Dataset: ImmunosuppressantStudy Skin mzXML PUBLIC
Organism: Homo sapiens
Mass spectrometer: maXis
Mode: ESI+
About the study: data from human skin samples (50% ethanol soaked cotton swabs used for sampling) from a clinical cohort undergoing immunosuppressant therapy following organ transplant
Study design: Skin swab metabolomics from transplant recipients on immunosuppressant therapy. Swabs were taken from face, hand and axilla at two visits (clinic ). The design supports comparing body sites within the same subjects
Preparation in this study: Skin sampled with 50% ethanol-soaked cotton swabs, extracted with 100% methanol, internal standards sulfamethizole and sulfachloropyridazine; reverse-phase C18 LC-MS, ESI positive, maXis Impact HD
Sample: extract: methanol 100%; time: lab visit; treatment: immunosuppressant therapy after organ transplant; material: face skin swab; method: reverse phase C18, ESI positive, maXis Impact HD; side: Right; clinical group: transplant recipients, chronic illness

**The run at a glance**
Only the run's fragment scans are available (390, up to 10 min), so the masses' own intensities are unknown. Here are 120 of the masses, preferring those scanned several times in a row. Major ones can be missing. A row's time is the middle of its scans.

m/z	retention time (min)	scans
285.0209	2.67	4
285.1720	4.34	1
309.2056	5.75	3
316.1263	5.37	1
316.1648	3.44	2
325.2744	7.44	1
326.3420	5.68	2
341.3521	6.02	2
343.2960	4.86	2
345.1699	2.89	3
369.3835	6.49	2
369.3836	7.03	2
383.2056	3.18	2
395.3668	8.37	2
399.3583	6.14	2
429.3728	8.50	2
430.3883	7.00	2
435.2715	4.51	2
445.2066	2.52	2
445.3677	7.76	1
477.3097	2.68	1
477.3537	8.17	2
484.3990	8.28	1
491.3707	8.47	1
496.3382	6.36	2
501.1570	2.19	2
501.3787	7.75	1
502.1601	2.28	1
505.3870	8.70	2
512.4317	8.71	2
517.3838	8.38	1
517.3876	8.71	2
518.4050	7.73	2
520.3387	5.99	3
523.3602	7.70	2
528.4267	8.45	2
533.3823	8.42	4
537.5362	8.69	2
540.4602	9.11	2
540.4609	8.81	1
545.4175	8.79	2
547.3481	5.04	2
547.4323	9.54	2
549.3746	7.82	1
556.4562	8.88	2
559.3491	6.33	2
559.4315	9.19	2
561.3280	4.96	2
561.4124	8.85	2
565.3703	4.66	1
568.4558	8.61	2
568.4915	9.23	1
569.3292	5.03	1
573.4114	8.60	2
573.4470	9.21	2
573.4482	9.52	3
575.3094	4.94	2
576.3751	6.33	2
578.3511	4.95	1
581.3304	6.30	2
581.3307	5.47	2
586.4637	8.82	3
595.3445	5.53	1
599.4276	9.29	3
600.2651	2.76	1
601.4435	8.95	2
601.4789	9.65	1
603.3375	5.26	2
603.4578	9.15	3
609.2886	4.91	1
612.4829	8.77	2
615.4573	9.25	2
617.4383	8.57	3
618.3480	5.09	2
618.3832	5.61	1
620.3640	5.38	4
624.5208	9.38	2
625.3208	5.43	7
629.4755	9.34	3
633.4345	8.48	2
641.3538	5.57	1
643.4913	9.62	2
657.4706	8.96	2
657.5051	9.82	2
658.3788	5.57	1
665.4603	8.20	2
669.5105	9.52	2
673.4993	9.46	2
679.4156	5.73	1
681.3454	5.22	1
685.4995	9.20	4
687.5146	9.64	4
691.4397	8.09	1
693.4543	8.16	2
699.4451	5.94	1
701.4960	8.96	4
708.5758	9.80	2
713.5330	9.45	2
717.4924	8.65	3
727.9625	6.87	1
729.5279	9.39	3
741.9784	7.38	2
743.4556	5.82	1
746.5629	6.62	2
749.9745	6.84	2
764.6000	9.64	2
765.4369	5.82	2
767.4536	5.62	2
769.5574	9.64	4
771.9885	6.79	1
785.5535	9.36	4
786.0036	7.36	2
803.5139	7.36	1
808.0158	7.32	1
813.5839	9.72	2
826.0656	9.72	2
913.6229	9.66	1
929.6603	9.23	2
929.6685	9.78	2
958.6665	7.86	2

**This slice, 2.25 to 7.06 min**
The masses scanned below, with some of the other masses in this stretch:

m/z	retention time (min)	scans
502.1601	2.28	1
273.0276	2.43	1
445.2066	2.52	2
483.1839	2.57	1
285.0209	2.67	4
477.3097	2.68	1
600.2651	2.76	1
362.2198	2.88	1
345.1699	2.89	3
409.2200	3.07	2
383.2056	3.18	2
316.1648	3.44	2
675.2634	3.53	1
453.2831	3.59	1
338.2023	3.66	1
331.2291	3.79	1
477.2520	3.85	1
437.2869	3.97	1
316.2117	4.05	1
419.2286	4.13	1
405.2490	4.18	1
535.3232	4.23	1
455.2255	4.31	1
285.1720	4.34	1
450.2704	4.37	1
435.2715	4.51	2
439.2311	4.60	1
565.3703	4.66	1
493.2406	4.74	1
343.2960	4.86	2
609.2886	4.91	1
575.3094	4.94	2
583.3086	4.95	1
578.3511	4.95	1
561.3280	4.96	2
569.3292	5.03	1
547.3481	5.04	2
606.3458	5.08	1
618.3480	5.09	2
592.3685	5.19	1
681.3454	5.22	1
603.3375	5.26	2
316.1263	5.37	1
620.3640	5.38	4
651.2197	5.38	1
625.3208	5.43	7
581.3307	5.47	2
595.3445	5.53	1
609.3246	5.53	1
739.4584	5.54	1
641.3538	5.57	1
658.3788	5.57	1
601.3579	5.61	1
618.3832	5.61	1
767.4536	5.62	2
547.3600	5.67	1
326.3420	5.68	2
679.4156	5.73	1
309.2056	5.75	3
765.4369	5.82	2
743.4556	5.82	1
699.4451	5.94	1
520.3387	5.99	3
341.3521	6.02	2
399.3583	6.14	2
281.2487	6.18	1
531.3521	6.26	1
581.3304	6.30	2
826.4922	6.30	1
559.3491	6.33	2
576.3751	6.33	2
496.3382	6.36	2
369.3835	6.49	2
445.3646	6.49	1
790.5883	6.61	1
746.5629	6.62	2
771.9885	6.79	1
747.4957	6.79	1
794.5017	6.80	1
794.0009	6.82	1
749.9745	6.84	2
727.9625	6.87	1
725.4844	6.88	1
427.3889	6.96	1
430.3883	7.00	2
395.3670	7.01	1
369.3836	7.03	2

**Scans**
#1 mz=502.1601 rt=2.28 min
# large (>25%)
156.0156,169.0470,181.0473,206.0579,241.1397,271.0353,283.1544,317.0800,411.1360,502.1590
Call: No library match. Formula: undetermined.

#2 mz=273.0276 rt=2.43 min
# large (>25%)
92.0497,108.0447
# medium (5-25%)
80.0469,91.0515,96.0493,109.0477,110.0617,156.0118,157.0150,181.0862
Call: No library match. Formula: undetermined. Fragments with one fitting formula: 108.0447 C6H6NO+, 92.0497 C6H6N+.

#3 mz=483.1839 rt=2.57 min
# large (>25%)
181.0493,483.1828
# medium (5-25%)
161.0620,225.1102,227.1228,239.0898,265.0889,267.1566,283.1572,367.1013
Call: Tentatively CC(CCc1ccc(O)cc1)OC1OC(COC2OCC(O)(CO)C2O)C(O)C(O)C1O or a related isomer (C21H32O11, [M+Na]+). Another ion of the same compound would help confirm this. Confidence 0.67.
Assigned peaks:
- 181.0493 C9H9O4+
- 225.1102 C10H18NaO4+
- 239.0898 C10H16NaO5+
- 265.0889 C8H18NaO8+
- 267.1566 C13H24NaO4+
- 367.1013 C15H20NaO9+
- 483.1828 C21H32NaO11+ precursor

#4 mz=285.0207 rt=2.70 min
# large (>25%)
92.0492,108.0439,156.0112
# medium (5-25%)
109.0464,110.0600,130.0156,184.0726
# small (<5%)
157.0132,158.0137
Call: [M+H]+ of C10H9ClN4O2S, probably Sulfachloropyridazine, Nc1ccc(S(=O)(=O)Nc2ccc(Cl)nn2)cc1. Confidence 0.86. Class: Benzene and substituted derivatives.
Assigned peaks:
- 92.0492 C6H6N+ (*c1ccc(N)cc1)
- 108.0439 C6H6NO+
- 110.0600 C6H8NO+
- 156.0112 C6H6NO2S+ (*S(=O)(=O)c1ccc(N)cc1)
Ranked candidates for C10H9ClN4O2S [M+H]+:
- Sulfachloropyridazine, Nc1ccc(S(=O)(=O)Nc2ccc(Cl)nn2)cc1, p=0.86
- Sulfaclozine, Nc1ccc(S(=O)(=O)Nc2cncc(Cl)n2)cc1, p=0.05
- not listed, p=0.09

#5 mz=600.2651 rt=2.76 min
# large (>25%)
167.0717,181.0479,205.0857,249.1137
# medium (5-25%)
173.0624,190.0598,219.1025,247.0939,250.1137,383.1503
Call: Tentatively Lyoniresinol 9'-glucoside, COc1cc(C2c3c(cc(OC)c(O)c3OC)CC(CO)C2COC2OC(CO)C(O)C(O)C2O)cc(OC)c1O or a related isomer (C28H38O13, [M+NH4]+). Confidence 0.56. Class: Lignan glycosides.
Assigned peaks:
- 205.0857 C12H13O3+
- 219.1025 C13H15O3+
- 249.1137 C14H17O4+

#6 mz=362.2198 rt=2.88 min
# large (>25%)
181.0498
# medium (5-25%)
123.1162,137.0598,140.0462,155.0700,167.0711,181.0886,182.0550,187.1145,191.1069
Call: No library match. Formula: undetermined. Fragments with one fitting formula: 123.1162 C9H15+.

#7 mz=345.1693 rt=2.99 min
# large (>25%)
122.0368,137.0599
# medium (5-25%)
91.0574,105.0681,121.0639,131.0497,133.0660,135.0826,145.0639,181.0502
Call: Likely formula C20H24O5 ([M+H]+, ion C20H25O5+). Confidence 0.72.
Assigned peaks:
- 121.0639 C8H9O+
- 122.0368 C7H6O2+•
- 131.0497 C9H7O+
- 137.0599 C8H9O2+
- 145.0639 C10H9O+
- 181.0502 C9H9O4+
Ranked candidates:
- 3,4-Divanillyltetrahydrofuran, COc1cc(CC2COCC2Cc2ccc(O)c(OC)c2)ccc1O as [M+H]+, p=0.41
- Secoisolariciresinol, COc1cc(CC(CO)C(CO)Cc2ccc(O)c(OC)c2)ccc1O as [M+H-H2O]+, p=0.15
- C=C(Cc1ccc(O)c(OC)c1)C(CO)Cc1ccc(O)c(OC)c1 as [M+H]+, p=0.05
- CC=Cc1cc(OC)c(O)c(C(CO)Cc2ccc(O)c(OC)c2)c1 as [M+H]+, p=0.03
- not listed, p=0.36

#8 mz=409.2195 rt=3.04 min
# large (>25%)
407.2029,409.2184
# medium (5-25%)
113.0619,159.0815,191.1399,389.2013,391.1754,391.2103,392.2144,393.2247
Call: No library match. Formula: undetermined. Neutral losses: H2O to 391.2103.

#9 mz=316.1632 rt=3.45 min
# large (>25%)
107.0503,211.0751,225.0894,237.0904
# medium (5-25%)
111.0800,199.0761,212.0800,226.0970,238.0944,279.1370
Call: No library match. Formula: undetermined.

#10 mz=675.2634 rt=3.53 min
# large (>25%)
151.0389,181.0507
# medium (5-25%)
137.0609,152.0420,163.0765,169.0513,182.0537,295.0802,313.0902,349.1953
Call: Tentatively COc1cc(CC(CO)C(CO)Cc2ccc(OC3OC(COC(=O)c4ccc(O)c(OC)c4)C(O)C(O)C3O)c(OC)c2)ccc1O or a related isomer (C34H42O14, [M+H]+). Confidence 0.54. Class: Lignan glycosides.
Assigned peaks:
- 151.0389 C8H7O3+
- 181.0507 C9H9O4+
- 295.0802 C14H15O7+
- 313.0902 C14H17O8+
- 349.1953 C27H25+

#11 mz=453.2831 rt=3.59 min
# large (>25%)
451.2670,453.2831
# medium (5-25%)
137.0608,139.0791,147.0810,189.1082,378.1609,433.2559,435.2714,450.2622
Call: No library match. Formula: undetermined. Neutral losses: H2O to 435.2714. Fragments with one fitting formula: 137.0608 C8H9O2+.

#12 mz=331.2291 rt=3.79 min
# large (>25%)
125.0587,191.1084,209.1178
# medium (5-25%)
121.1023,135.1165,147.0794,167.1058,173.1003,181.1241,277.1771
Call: Tentative composition C21H31O3+. A better scan would help confirm this. Confidence 0.74.
Assigned peaks:
- 125.0587 C7H9O2+
- 135.1165 C10H15+
- 167.1058 C10H15O2+
- 209.1178 C12H17O3+

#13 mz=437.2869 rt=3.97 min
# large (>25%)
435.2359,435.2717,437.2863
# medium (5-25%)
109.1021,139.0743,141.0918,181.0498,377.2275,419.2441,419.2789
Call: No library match. Formula: undetermined. Fragments with one fitting formula: 141.0918 C8H13O2+, 109.1021 C8H13+.

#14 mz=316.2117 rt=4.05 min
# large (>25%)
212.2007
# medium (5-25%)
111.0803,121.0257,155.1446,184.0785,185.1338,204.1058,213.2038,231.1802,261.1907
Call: Tentative composition C16H30NO5+. Confidence 0.58.
Assigned peaks:
- 111.0803 C7H11O+
- 185.1338 C14H17+
- 212.2007 C13H26NO+

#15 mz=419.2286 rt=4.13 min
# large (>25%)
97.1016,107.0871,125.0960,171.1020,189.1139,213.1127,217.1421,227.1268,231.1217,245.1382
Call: Tentative composition C20H35O9+.
Assigned peaks:
- 97.1016 C7H13+
- 125.0960 C8H13O+
- 171.1020 C9H15O3+
- 213.1127 C11H17O4+
- 217.1421 C11H21O4+
- 227.1268 C12H19O4+
- 231.1217 C11H19O5+
- 245.1382 C12H21O5+

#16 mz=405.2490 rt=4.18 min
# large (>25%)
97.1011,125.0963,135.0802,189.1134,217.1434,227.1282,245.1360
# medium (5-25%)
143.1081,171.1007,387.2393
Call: Tentative composition C20H37O8+.
Assigned peaks:
- 97.1011 C7H13+
- 125.0963 C8H13O+
- 135.0802 C9H11O+
- 171.1007 C9H15O3+
- 189.1134 C9H17O4+
- 217.1434 C11H21O4+
- 227.1282 C12H19O4+
- 387.2393 C20H35O7+ (H2O lost)

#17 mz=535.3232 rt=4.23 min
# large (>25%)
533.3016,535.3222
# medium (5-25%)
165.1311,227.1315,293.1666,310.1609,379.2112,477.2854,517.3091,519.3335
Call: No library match. Formula: undetermined.

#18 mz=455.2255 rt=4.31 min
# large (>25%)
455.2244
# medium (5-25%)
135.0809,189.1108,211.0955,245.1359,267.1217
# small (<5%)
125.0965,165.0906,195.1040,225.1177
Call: Tentative composition C21H36NaO9+. A better scan would help confirm this.

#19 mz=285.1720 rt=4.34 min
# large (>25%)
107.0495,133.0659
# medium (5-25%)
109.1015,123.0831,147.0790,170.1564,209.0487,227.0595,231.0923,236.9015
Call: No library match. Formula: undetermined. Fragments with one fitting formula: 109.1015 C8H13+, 107.0495 C7H7O+.

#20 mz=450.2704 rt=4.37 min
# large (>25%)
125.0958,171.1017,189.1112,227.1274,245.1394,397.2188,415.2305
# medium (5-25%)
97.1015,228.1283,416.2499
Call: Tentative composition C21H40NO9+.
Assigned peaks:
- 97.1015 C7H13+
- 125.0958 C8H13O+
- 171.1017 C9H15O3+
- 189.1112 C9H17O4+
- 227.1274 C12H19O4+
- 245.1394 C12H21O5+
- 415.2305 C21H35O8+ (H2O + NH3 lost)

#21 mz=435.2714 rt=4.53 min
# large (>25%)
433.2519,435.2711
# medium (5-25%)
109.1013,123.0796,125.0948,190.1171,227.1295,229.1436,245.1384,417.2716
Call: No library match. Formula: undetermined. Fragments with one fitting formula: 109.1013 C8H13+.

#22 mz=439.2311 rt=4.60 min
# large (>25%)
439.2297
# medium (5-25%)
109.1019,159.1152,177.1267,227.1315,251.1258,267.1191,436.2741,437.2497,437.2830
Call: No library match. Formula: undetermined. Fragments with one fitting formula: 109.1019 C8H13+.

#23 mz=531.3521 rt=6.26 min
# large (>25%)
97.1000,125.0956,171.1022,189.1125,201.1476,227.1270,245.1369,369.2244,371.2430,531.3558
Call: Tentative composition C28H51O9+.
Assigned peaks:
- 125.0956 C8H13O+
- 171.1022 C9H15O3+
- 189.1125 C9H17O4+
- 201.1476 C11H21O3+
- 227.1270 C12H19O4+
- 245.1369 C12H21O5+
- 371.2430 C20H35O6+
- 531.3558 C28H51O9+ precursor

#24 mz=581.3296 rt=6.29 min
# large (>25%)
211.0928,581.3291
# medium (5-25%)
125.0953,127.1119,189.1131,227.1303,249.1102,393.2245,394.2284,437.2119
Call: Tentative composition C29H50NaO10+.
Assigned peaks:
- 125.0953 C8H13O+
- 127.1119 C8H15O+
- 189.1131 C9H17O4+
- 211.0928 C9H16NaO4+
- 249.1102 C12H18NaO4+
- 393.2245 C20H34NaO6+
- 581.3291 C29H50NaO10+ precursor

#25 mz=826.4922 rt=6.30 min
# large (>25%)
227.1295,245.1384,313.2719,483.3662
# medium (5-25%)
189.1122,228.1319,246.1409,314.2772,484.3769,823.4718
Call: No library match. Formula: undetermined.

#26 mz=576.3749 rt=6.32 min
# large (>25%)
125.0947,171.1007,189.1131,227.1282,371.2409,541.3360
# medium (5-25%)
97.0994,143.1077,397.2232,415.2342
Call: Tentative composition C29H54NO10+.
Assigned peaks:
- 143.1077 C8H15O2+
- 171.1007 C9H15O3+
- 189.1131 C9H17O4+
- 227.1282 C12H19O4+
- 371.2409 C20H35O6+
- 415.2342 C21H35O8+
- 541.3360 C29H49O9+ (H2O + NH3 lost)

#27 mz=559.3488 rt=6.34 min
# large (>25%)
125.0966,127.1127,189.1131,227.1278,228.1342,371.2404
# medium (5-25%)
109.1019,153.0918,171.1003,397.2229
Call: Tentative composition C29H51O10+.
Assigned peaks:
- 109.1019 C8H13+
- 125.0966 C8H13O+
- 127.1127 C8H15O+
- 153.0918 C9H13O2+
- 189.1131 C9H17O4+
- 227.1278 C12H19O4+
- 397.2229 C21H33O7+

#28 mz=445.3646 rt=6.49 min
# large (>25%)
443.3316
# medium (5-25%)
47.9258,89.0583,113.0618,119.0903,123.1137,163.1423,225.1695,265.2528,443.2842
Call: Tentative composition C29H49O3+. A better scan would help confirm this. Much of the strong signal is not assigned to this ion.

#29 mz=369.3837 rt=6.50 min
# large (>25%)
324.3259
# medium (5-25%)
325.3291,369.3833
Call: Likely Stearamidopropyl dimethylamine, CCCCCCCCCCCCCCCCCC(=O)NCCCN(C)C or a close isomer (C23H48N2O, [M+H]+). Confidence 0.80. Class: Fatty Acyls.
Assigned peaks:
- 324.3259 C21H42NO+ (C2H7N lost)
- 369.3833 C23H49N2O+ precursor

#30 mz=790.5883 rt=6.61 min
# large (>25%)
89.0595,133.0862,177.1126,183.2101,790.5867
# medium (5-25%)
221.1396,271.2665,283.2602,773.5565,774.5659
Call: Tentative composition C39H84NO14+. A better scan would help confirm this. Confidence 0.72.
Assigned peaks:
- 89.0595 C4H9O2+
- 133.0862 C6H13O3+
- 177.1126 C8H17O4+
- 183.2101 C13H27+
- 221.1396 C10H21O5+
- 790.5867 C39H84NO14+ precursor
Ranked candidates for C39H80O14 [M+NH4]+:
- CCCCCCCCCCCCCOCCOCCOCCOCCOCCOCCOCCOCCOCCOCCOCCOCCOCCO, p=0.27
- not listed, p=0.73

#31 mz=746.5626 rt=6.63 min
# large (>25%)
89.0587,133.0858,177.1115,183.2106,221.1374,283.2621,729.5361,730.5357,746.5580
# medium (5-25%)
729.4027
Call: Tentative composition C37H80NO13+. Confidence 0.77.
Assigned peaks:
- 89.0587 C4H9O2+
- 133.0858 C6H13O3+
- 177.1115 C8H17O4+
- 183.2106 C13H27+
- 221.1374 C10H21O5+
- 283.2621 C18H35O2+
- 729.5361 C37H77O13+ (NH3 lost)
- 730.5357 C36H76NO13+ (CH4 lost)
- 746.5580 C37H80NO13+ precursor

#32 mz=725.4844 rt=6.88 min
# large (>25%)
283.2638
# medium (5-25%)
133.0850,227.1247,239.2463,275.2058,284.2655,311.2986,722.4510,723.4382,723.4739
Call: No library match. Formula: undetermined.

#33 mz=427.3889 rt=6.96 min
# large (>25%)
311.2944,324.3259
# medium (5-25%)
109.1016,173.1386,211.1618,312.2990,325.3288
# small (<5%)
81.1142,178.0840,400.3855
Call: Likely formula C25H50N2O3 ([M+H]+, ion C25H51N2O3+). A better scan would help confirm this. Confidence 0.75.
Assigned peaks:
- 109.1016 C8H13+
- 311.2944 C20H39O2+
- 324.3259 C21H42NO+
Ranked candidates for C25H50N2O3 [M+H]+:
- carboxymethyl-dimethyl-[3-(octadecanoylamino)propyl]azanium, CCCCCCCCCCCCCCCCCC(=O)NCCC[N+](C)(C)CC(=O)[O-], p=0.36
- CC(C)CCCCCCCCCCCCCCC(=O)NCCC[N+](C)(C)CC(=O)[O-], p=0.09
- not listed, p=0.55

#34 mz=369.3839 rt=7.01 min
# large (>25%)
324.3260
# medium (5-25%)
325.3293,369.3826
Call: Likely Stearamidopropyl dimethylamine, CCCCCCCCCCCCCCCCCC(=O)NCCCN(C)C or a close isomer (C23H48N2O, [M+H]+). Confidence 0.80. Class: Fatty Acyls.
Assigned peaks:
- 324.3260 C21H42NO+ (C2H7N lost)
- 369.3826 C23H49N2O+ precursor

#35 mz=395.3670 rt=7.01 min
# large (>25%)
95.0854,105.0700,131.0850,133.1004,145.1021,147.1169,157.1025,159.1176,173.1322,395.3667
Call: Tentative composition C29H47+. Confidence 0.88.
Assigned peaks:
- 95.0854 C7H11+
- 105.0700 C8H9+
- 131.0850 C10H11+
- 133.1004 C10H13+
- 145.1021 C11H13+
- 147.1169 C11H15+
- 159.1176 C12H15+
- 173.1322 C13H17+
- 395.3667 C29H47+ precursor
Ranked candidates:
- Ikshusterol, CCC(CCC(C)C1CCC2C3C(O)C=C4CC(O)CCC4(C)C3CCC12C)C(C)C as [M+H-2H2O]+, p=0.19
- Stigmast-4-ene-3,6-diol, CCC(CCC(C)C1CCC2C3CC(O)C4=CC(O)CCC4(C)C3CCC12C)C(C)C as [M+H-2H2O]+, p=0.04
- CCC(CCC(C)C1CCC2C3C=CC4=CC=CCC4(C)C3CCC12C)C(C)C as [M+H]+, p=0.04
- not listed, p=0.73

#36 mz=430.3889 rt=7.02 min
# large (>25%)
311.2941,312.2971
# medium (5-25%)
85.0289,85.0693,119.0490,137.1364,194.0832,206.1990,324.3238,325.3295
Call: Tentative composition C25H52NO4+. Confidence 0.82.
Assigned peaks:
- 85.0289 C4H5O2+
- 119.0490 C8H7O+
- 311.2941 C20H39O2+

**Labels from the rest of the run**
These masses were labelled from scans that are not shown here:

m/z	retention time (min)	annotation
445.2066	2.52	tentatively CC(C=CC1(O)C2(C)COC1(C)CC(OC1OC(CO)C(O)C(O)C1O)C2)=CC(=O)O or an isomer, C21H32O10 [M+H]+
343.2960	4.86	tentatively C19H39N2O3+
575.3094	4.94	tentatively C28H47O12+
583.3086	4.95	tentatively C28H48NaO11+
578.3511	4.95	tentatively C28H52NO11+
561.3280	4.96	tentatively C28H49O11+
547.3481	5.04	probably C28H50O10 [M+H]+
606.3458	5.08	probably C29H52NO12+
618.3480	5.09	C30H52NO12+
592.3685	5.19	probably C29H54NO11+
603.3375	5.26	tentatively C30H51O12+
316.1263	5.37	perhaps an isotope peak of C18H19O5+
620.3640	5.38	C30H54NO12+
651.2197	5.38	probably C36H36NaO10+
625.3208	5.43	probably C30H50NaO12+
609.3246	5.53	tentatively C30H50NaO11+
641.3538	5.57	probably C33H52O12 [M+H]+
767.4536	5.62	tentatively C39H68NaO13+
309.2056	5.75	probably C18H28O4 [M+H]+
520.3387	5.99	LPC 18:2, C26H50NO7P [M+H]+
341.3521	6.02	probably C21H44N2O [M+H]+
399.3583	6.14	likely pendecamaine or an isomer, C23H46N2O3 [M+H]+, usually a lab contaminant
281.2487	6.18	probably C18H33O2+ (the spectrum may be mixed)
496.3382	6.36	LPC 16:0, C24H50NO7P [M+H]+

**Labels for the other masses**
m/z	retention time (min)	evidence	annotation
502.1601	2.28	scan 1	no label
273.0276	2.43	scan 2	no label
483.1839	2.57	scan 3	tentatively CC(CCc1ccc(O)cc1)OC1OC(COC2OCC(O)(CO)C2O)C(O)C(O)C1O or an isomer, C21H32O11 [M+Na]+
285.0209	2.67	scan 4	likely Sulfachloropyridazine, C10H9ClN4O2S [M+H]+, often an added standard
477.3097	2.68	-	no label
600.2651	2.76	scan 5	tentatively Lyoniresinol 9'-glucoside or an isomer, C28H38O13 [M+NH4]+
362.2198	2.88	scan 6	no label
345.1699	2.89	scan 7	probably C20H24O5 [M+H]+
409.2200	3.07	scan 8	no label
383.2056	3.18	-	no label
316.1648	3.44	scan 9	no label
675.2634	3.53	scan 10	tentatively COc1cc(CC(CO)C(CO)Cc2ccc(OC3OC(COC(=O)c4ccc(O)c(OC)c4)C(O)C(O)C3O)c(OC)c2)ccc1O or an isomer, C34H42O14 [M+H]+
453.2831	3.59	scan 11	no label
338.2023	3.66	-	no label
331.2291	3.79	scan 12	tentatively C21H31O3+
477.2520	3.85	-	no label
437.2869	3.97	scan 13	no label
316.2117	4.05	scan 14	tentatively C16H30NO5+
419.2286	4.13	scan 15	tentatively C20H35O9+
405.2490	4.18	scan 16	tentatively C20H37O8+
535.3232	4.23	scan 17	no label
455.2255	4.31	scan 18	tentatively C21H36NaO9+
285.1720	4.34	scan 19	no label
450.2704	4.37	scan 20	tentatively C21H40NO9+
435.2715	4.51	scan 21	no label
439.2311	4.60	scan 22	no label
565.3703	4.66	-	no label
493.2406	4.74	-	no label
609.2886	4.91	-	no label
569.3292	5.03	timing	probably [M+Na]+ of the molecule that gives 547.3481 (C28H50O10)
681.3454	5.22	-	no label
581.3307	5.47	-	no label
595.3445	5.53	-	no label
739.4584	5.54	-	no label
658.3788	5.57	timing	probably [M+NH4]+ of the molecule that gives 641.3538 (C33H52O12)
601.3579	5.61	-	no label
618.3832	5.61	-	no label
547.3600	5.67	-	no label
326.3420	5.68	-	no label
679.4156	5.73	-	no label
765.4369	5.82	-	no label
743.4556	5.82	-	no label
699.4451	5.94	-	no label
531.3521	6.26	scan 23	tentatively C28H51O9+
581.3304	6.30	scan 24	tentatively C29H50NaO10+
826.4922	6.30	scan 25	no label
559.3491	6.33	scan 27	tentatively C29H51O10+
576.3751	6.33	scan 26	tentatively C29H54NO10+
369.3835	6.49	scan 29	likely Stearamidopropyl dimethylamine or an isomer, C23H48N2O [M+H]+, usually a lab contaminant
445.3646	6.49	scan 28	tentatively C29H49O3+ (the spectrum may be mixed)
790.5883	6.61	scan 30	tentatively C39H84NO14+
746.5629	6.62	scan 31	tentatively C37H80NO13+
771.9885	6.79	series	likely a PEG-type polymer or detergent, in a series 44.026 Da apart in neutral mass
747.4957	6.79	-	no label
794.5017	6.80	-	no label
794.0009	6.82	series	likely a PEG-type polymer or detergent, in a series 44.026 Da apart in neutral mass
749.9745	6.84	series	likely a PEG-type polymer or detergent, in a series 44.026 Da apart in neutral mass
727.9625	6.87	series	likely a PEG-type polymer or detergent, in a series 44.026 Da apart in neutral mass
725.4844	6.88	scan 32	no label
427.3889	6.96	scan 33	probably C25H50N2O3 [M+H]+
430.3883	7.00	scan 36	tentatively C25H52NO4+
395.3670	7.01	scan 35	tentatively C29H47+
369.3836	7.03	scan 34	likely Stearamidopropyl dimethylamine or an isomer, C23H48N2O [M+H]+, usually a lab contaminant

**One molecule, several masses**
- At 5.04 min, 2 masses probably come from one molecule, C28H50O10: 547.3481 [M+H]+ and 569.3292 [M+Na]+.
- At 5.57 min, 2 masses probably come from one molecule, C33H52O12: 641.3538 [M+H]+ and 658.3788 [M+NH4]+.